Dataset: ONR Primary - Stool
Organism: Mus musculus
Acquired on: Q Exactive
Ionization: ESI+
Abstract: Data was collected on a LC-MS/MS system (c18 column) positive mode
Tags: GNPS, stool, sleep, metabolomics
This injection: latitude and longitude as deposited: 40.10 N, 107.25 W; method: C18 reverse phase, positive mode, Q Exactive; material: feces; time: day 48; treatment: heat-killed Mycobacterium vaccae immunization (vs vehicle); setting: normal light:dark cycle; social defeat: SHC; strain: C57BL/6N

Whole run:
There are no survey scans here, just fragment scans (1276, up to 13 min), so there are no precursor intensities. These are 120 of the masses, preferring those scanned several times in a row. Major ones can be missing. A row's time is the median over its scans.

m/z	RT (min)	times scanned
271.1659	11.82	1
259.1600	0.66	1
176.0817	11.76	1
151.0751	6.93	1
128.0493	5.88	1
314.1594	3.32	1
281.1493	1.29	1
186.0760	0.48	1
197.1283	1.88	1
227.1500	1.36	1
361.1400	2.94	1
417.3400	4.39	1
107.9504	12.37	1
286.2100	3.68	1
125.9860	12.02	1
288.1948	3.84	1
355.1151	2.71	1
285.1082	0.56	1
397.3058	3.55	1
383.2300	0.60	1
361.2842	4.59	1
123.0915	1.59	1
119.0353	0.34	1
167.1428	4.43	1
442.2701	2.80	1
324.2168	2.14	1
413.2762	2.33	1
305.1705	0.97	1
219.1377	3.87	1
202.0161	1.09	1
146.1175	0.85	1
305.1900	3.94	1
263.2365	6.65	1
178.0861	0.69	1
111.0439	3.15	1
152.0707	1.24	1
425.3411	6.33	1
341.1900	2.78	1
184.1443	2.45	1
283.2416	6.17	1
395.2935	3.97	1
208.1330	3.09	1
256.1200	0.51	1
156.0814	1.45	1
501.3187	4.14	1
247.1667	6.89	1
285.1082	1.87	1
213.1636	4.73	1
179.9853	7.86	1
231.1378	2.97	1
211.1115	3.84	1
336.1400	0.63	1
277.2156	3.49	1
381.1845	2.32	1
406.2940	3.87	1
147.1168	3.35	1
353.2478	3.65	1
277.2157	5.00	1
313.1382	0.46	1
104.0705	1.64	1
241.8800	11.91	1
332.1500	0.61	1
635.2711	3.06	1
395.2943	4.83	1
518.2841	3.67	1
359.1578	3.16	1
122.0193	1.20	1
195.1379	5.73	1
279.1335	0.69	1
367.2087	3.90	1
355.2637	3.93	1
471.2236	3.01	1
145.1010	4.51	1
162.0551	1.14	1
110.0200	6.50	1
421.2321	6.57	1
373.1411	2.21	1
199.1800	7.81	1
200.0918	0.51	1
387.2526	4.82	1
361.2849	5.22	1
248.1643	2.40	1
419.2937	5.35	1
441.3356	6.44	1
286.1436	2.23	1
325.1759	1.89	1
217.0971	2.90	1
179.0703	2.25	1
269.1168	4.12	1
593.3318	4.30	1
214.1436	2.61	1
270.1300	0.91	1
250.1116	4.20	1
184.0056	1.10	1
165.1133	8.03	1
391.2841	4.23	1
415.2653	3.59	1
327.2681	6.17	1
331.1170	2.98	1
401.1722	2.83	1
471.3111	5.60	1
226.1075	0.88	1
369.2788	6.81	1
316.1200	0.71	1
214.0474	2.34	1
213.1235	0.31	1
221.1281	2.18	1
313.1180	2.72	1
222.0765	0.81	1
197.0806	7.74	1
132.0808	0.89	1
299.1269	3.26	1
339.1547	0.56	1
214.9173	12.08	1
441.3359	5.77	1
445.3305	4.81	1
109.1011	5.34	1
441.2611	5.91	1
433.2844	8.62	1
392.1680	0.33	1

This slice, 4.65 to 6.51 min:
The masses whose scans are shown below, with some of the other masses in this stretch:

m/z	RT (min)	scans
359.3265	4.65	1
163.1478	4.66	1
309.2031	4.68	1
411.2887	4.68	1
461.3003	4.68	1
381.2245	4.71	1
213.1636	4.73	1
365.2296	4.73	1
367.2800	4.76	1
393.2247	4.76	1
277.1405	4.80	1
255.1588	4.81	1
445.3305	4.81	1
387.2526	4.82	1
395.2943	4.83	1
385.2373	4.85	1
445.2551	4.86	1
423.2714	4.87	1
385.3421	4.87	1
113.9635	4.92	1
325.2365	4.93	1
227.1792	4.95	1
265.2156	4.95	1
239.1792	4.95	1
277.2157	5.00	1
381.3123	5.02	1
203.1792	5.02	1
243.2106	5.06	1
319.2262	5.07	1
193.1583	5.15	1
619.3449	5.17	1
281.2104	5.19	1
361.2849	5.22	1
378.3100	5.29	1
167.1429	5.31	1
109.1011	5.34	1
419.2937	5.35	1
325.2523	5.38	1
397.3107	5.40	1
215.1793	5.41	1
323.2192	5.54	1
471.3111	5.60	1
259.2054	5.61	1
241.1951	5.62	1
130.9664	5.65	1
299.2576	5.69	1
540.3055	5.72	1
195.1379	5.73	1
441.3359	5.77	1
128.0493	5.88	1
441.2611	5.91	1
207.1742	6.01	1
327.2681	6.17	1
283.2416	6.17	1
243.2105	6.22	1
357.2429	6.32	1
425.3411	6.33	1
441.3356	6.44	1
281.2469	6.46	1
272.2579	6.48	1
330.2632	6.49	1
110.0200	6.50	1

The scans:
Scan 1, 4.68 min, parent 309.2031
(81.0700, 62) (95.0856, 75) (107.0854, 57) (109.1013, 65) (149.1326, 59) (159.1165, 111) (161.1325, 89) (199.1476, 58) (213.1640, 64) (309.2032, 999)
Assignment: Tentative composition C16H30NaO4+. Confidence 0.76.
Peak assignments: 81.0700 C6H9+; 95.0856 C7H11+; 107.0854 C8H11+; 109.1013 C8H13+; 149.1326 C11H17+; 159.1165 C12H15+; 161.1325 C12H17+; 199.1476 C15H19+; 213.1640 C16H21+; 309.2032 C16H30NaO4+ precursor

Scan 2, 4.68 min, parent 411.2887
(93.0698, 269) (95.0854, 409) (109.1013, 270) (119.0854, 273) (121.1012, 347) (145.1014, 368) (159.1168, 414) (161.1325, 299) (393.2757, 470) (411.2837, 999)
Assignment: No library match. Formula: undetermined. By mass alone: 161.1325 C12H17+, 159.1168 C12H15+, 145.1014 C11H13+, 121.1012 C9H13+, 119.0854 C9H11+, 109.1013 C8H13+, 95.0854 C7H11+, 93.0698 C7H9+.

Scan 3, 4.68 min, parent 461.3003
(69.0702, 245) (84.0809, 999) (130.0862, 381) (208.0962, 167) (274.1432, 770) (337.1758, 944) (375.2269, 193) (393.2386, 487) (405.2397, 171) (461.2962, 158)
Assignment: Likely formula C26H40N2O5 ([M+H]+, ion C26H41N2O5+). Confidence 0.89.
Peak assignments: 69.0702 C5H9+; 84.0809 C5H10N+; 130.0862 C6H12NO2+; 208.0962 C11H14NO3+; 274.1432 C16H20NO3+; 337.1758 C17H25N2O5+; 375.2269 C21H31N2O4+ loss of C5H10O; 393.2386 C21H33N2O5+ loss of C5H8; 405.2397 C22H33N2O5+ loss of C4H8; 461.2962 C26H41N2O5+ precursor

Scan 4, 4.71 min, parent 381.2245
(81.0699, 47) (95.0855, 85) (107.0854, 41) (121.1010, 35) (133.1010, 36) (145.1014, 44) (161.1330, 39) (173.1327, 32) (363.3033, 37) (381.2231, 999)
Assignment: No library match. Formula: undetermined. By mass alone: 173.1327 C13H17+, 161.1330 C12H17+, 145.1014 C11H13+, 133.1010 C10H13+, 121.1010 C9H13+, 107.0854 C8H11+, 95.0855 C7H11+, 81.0699 C6H9+.

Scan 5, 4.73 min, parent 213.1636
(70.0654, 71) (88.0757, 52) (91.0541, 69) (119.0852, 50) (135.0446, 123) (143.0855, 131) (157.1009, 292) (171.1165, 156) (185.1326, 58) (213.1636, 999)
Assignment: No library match. Formula: undetermined. Losses from the precursor: C2H4 to 185.1326, C3H6 to 171.1165, C4H8 to 157.1009. By mass alone: 171.1165 C13H15+, 157.1009 C12H13+, 143.0855 C11H11+, 119.0852 C9H11+, 91.0541 C7H7+. Possible markers: 91.0541 (benzyl or tropylium).

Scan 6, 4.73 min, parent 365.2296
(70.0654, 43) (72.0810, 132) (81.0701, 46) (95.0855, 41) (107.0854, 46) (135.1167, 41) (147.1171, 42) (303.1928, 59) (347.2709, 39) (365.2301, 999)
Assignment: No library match. Formula: undetermined. By mass alone: 147.1171 C11H15+, 135.1167 C10H15+, 107.0854 C8H11+, 95.0855 C7H11+, 81.0701 C6H9+, 72.0810 C4H10N+, 70.0654 C4H8N+. Possible markers: 70.0654 (proline immonium).

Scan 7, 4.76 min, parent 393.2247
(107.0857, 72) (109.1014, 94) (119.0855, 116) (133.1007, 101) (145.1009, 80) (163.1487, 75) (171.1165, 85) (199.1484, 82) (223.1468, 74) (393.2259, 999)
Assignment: Tentative composition C20H34NaO6+. A better scan would help confirm this. Confidence 0.82.
Peak assignments: 107.0857 C8H11+; 109.1014 C8H13+; 119.0855 C9H11+; 133.1007 C10H13+; 145.1009 C11H13+; 163.1487 C12H19+; 171.1165 C13H15+; 199.1484 C15H19+; 393.2259 C20H34NaO6+ precursor

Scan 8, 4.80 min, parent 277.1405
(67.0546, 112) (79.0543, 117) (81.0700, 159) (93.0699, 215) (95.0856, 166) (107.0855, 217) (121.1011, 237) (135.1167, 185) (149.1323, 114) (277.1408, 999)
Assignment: Likely formula C14H22O4 ([M+Na]+, ion C14H22NaO4+). Confidence 0.89.
Peak assignments: 67.0546 C5H7+; 79.0543 C6H7+; 81.0700 C6H9+; 93.0699 C7H9+; 95.0856 C7H11+; 107.0855 C8H11+; 121.1011 C9H13+; 135.1167 C10H15+; 149.1323 C11H17+; 277.1408 C14H22NaO4+ precursor

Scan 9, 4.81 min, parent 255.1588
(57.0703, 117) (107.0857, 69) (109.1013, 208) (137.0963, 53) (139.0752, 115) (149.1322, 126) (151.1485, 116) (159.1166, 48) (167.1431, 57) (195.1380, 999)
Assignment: Comes out with scan 8, and together they fit one molecule, C14H22O4, as [M+Na]+ there and [M+H]+ here. That would make the ion C14H23O4+.
Peak assignments: 57.0703 C4H9+; 107.0857 C8H11+; 109.1013 C8H13+; 137.0963 C9H13O+; 139.0752 C8H11O2+; 149.1322 C11H17+; 151.1485 C11H19+; 159.1166 C12H15+; 167.1431 C11H19O+ loss of C3H4O3; 195.1380 C12H19O2+ loss of C2H4O2

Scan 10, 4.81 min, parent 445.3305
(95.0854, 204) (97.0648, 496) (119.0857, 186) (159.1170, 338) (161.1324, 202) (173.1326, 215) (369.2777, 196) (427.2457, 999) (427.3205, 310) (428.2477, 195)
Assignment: Likely formula C28H44O4 ([M+H]+, ion C28H45O4+). Confidence 0.73.
Peak assignments: 95.0854 C7H11+; 97.0648 C6H9O+; 119.0857 C9H11+; 159.1170 C12H15+; 161.1324 C12H17+; 173.1326 C13H17+; 369.2777 C25H37O2+ loss of C3H8O2; 427.3205 C28H43O3+ loss of H2O

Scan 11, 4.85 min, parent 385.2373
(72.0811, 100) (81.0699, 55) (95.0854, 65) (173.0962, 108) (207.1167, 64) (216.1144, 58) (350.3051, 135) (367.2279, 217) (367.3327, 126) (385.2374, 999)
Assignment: The ion is C24H33O4+. A better scan would help confirm this. Confidence 0.92.
Peak assignments: 81.0699 C6H9+; 95.0854 C7H11+; 173.0962 C12H13O+; 207.1167 C16H15+; 216.1144 C14H16O2+•; 367.2279 C24H31O3+ loss of H2O; 385.2374 C24H33O4+ precursor

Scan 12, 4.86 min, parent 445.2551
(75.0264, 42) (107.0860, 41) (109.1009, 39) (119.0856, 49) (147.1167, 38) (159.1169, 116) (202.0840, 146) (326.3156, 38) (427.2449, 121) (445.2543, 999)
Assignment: Tentative composition C24H38NaO6+. Confidence 0.76.
Peak assignments: 107.0860 C8H11+; 109.1009 C8H13+; 119.0856 C9H11+; 147.1167 C11H15+; 159.1169 C12H15+; 427.2449 C24H36NaO5+ loss of H2O; 445.2543 C24H38NaO6+ precursor

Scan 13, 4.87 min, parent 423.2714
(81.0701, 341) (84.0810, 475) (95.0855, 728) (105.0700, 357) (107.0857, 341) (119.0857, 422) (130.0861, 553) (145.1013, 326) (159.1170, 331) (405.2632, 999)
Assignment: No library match. Formula: undetermined. By mass alone: 159.1170 C12H15+, 145.1013 C11H13+, 130.0861 C6H12NO2+, 119.0857 C9H11+, 107.0857 C8H11+, 105.0700 C8H9+, 95.0855 C7H11+, 84.0810 C5H10N+, 81.0701 C6H9+. Possible markers: 84.0810 (lysine or pipecolate immonium).

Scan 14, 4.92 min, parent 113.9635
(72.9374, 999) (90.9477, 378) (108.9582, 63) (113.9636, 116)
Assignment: Probably not a sample metabolite as such: iron adduct ion, FeC2H4NO+. Confidence 0.97.

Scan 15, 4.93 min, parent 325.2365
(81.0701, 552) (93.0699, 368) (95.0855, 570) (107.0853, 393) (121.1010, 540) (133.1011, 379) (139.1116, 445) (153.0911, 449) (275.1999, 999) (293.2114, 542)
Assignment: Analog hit: FA 18:2;O3 | [M+H-H2O]+ | delta +14.0157 | +CH2. Ion formula C19H33O4+. Treat the relationship as a lead only.
Peak assignments: 81.0701 C6H9+; 93.0699 C7H9+; 95.0855 C7H11+; 107.0853 C8H11+; 121.1010 C9H13+; 133.1011 C10H13+; 139.1116 C9H15O+; 275.1999 C18H27O2+; 293.2114 C18H29O3+ loss of CH4O

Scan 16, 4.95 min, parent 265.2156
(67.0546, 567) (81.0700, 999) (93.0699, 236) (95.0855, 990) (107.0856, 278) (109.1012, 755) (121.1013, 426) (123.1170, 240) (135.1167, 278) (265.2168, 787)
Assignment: The ion is C17H29O2+. Confidence 1.00. Class: Fatty Acyls.
Peak assignments: 67.0546 C5H7+; 81.0700 C6H9+; 93.0699 C7H9+; 95.0855 C7H11+; 107.0856 C8H11+; 109.1012 C8H13+; 121.1013 C9H13+; 123.1170 C9H15+; 135.1167 C10H15+; 265.2168 C17H29O2+ precursor

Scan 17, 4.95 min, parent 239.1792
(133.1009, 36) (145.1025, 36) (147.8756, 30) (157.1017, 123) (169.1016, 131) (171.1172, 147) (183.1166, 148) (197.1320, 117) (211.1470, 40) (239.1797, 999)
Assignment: The ion is C18H23+. A better scan would help confirm this. Confidence 0.95.
Peak assignments: 133.1009 C10H13+; 157.1017 C12H13+ loss of C6H10; 169.1016 C13H13+ loss of C5H10; 171.1172 C13H15+ loss of C5H8; 183.1166 C14H15+ loss of C4H8; 197.1320 C15H17+ loss of C3H6; 239.1797 C18H23+ precursor

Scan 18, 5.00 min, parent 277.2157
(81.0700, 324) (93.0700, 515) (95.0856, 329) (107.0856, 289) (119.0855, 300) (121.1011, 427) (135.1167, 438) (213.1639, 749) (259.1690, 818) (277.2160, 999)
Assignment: The ion is C18H29O2+. Confidence 1.00.
Peak assignments: 81.0700 C6H9+; 93.0700 C7H9+; 95.0856 C7H11+; 107.0856 C8H11+; 119.0855 C9H11+; 121.1011 C9H13+; 135.1167 C10H15+; 213.1639 C16H21+; 277.2160 C18H29O2+ precursor

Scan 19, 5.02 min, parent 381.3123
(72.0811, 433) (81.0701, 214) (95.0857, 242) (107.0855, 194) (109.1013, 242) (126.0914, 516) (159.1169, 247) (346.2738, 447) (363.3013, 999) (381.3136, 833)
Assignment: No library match. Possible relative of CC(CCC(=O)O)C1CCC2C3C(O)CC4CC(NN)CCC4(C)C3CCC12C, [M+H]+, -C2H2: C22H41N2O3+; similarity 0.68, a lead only. Tentative formulas, best first: C22H41N2O3+ 0.66. Top candidate: [M+H]+ of C22H40N2O3. Under C22H41N2O3+: peaks explained: 363.3013 C22H39N2O2+, 346.2738 C22H36NO2+, 159.1169 C12H15+, 126.0914 C7H12NO+, 109.1013 C8H13+, 107.0855 C8H11+, 95.0857 C7H11+, 81.0701 C6H9+, 72.0811 C4H10N+. Losses from the precursor: H2O to 363.3013.

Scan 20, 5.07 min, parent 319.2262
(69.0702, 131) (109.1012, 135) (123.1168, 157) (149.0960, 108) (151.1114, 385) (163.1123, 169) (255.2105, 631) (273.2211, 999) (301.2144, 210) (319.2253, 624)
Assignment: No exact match. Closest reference: 7-hydroxy-1,4a-dimethyl-9-oxo-7-propan-2-yl-2,3,4,4b,5,6,10,10a-octahydrophenanthrene-1-carboxylic acid, CC(C)C1(O)C=C2C(=O)CC3C(C)(C(=O)O)CCCC3(C)C2CC1 ([M+H-H2O]+ 317.2111), shifted by +2.0157 (+H2). Ion formula C20H31O3+. Reads as two more hydrogens (a reduced form). Treat the relationship as a lead only.
Peak assignments: 109.1012 C8H13+; 123.1168 C9H15+; 149.0960 C10H13O+; 151.1114 C10H15O+; 163.1123 C11H15O+; 255.2105 C19H27+ loss of CH2O2 + H2O; 273.2211 C19H29O+ loss of CH2O2; 319.2253 C20H31O3+ precursor

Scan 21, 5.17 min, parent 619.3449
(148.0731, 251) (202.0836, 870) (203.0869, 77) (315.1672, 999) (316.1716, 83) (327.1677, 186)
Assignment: [M+Na]+ of C33H48N4O6, probably Stercobilinogen, CCC1C(=O)NC(Cc2[nH]c(Cc3[nH]c(CC4NC(=O)C(C)C4CC)c(C)c3CCC(=O)O)c(CCC(=O)O)c2C)C1C. Confidence 0.77.
Ranked candidates for C33H48N4O6 [M+Na]+: Stercobilinogen, CCC1C(=O)NC(Cc2[nH]c(Cc3[nH]c(CC4NC(=O)C(C)C4CC)c(C)c3CCC(=O)O)c(CCC(=O)O)c2C)C1C 0.77; something else 0.23
Peak assignments: 148.0731 C7H11NNaO+; 202.0836 C10H13NNaO2+

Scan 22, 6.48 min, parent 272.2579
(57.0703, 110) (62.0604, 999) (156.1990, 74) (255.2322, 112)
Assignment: Tentatively Myristoyl Ethanolamide, CCCCCCCCCCCCCC(=O)NCCO or a related isomer (C16H33NO2, [M+H]+). Confidence 0.51.
Peak assignments: 57.0703 C4H9+; 62.0604 C2H8NO+; 255.2322 C16H31O2+ loss of NH3

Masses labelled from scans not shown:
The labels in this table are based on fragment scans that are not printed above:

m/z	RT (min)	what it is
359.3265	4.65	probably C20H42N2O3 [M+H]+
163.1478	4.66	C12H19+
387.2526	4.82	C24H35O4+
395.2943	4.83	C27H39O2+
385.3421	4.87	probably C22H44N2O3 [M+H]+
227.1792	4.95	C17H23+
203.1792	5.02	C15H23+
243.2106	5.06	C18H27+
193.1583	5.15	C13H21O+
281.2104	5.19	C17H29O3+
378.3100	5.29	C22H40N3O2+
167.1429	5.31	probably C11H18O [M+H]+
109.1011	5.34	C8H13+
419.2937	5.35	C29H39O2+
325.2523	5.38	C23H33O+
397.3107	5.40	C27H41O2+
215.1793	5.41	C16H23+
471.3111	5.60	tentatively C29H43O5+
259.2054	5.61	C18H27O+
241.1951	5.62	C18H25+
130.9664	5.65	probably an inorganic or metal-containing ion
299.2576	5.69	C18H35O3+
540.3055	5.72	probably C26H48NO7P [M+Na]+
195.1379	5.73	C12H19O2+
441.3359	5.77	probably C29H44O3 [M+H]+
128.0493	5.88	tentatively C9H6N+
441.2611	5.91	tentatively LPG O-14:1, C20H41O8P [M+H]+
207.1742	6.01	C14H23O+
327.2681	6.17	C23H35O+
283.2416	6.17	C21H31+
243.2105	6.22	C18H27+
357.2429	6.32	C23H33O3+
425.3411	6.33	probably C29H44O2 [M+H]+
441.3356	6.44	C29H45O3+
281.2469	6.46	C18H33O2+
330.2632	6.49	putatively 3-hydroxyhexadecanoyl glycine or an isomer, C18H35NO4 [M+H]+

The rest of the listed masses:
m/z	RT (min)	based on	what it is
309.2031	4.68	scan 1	tentatively C16H30NaO4+
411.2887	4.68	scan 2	not assigned
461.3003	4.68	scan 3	probably C26H40N2O5 [M+H]+
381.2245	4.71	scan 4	not assigned
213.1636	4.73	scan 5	not assigned
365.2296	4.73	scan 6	not assigned
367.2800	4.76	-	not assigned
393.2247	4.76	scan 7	tentatively C20H34NaO6+
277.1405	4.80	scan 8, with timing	probably [M+Na]+ of the molecule that gives 255.1588 (C14H22O4)
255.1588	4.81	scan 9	probably C14H22O4 [M+H]+
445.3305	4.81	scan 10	probably C28H44O4 [M+H]+
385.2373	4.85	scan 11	probably C24H33O4+
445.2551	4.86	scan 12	tentatively C24H38NaO6+
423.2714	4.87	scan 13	not assigned
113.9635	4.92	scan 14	probably an iron adduct ion
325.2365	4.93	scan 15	C19H33O4+
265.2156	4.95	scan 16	C17H29O2+
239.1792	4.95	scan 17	probably C18H23+
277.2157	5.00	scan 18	C18H29O2+
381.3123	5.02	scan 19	not assigned
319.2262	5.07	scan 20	C20H31O3+
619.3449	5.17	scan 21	likely Stercobilinogen, C33H48N4O6 [M+Na]+
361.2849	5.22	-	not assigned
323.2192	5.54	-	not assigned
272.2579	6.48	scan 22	tentatively Myristoyl Ethanolamide or an isomer, C16H33NO2 [M+H]+
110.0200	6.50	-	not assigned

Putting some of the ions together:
- At 4.81 min, 2 masses probably come from one molecule, C14H22O4: 255.1588 [M+H]+ and 277.1405 [M+Na]+.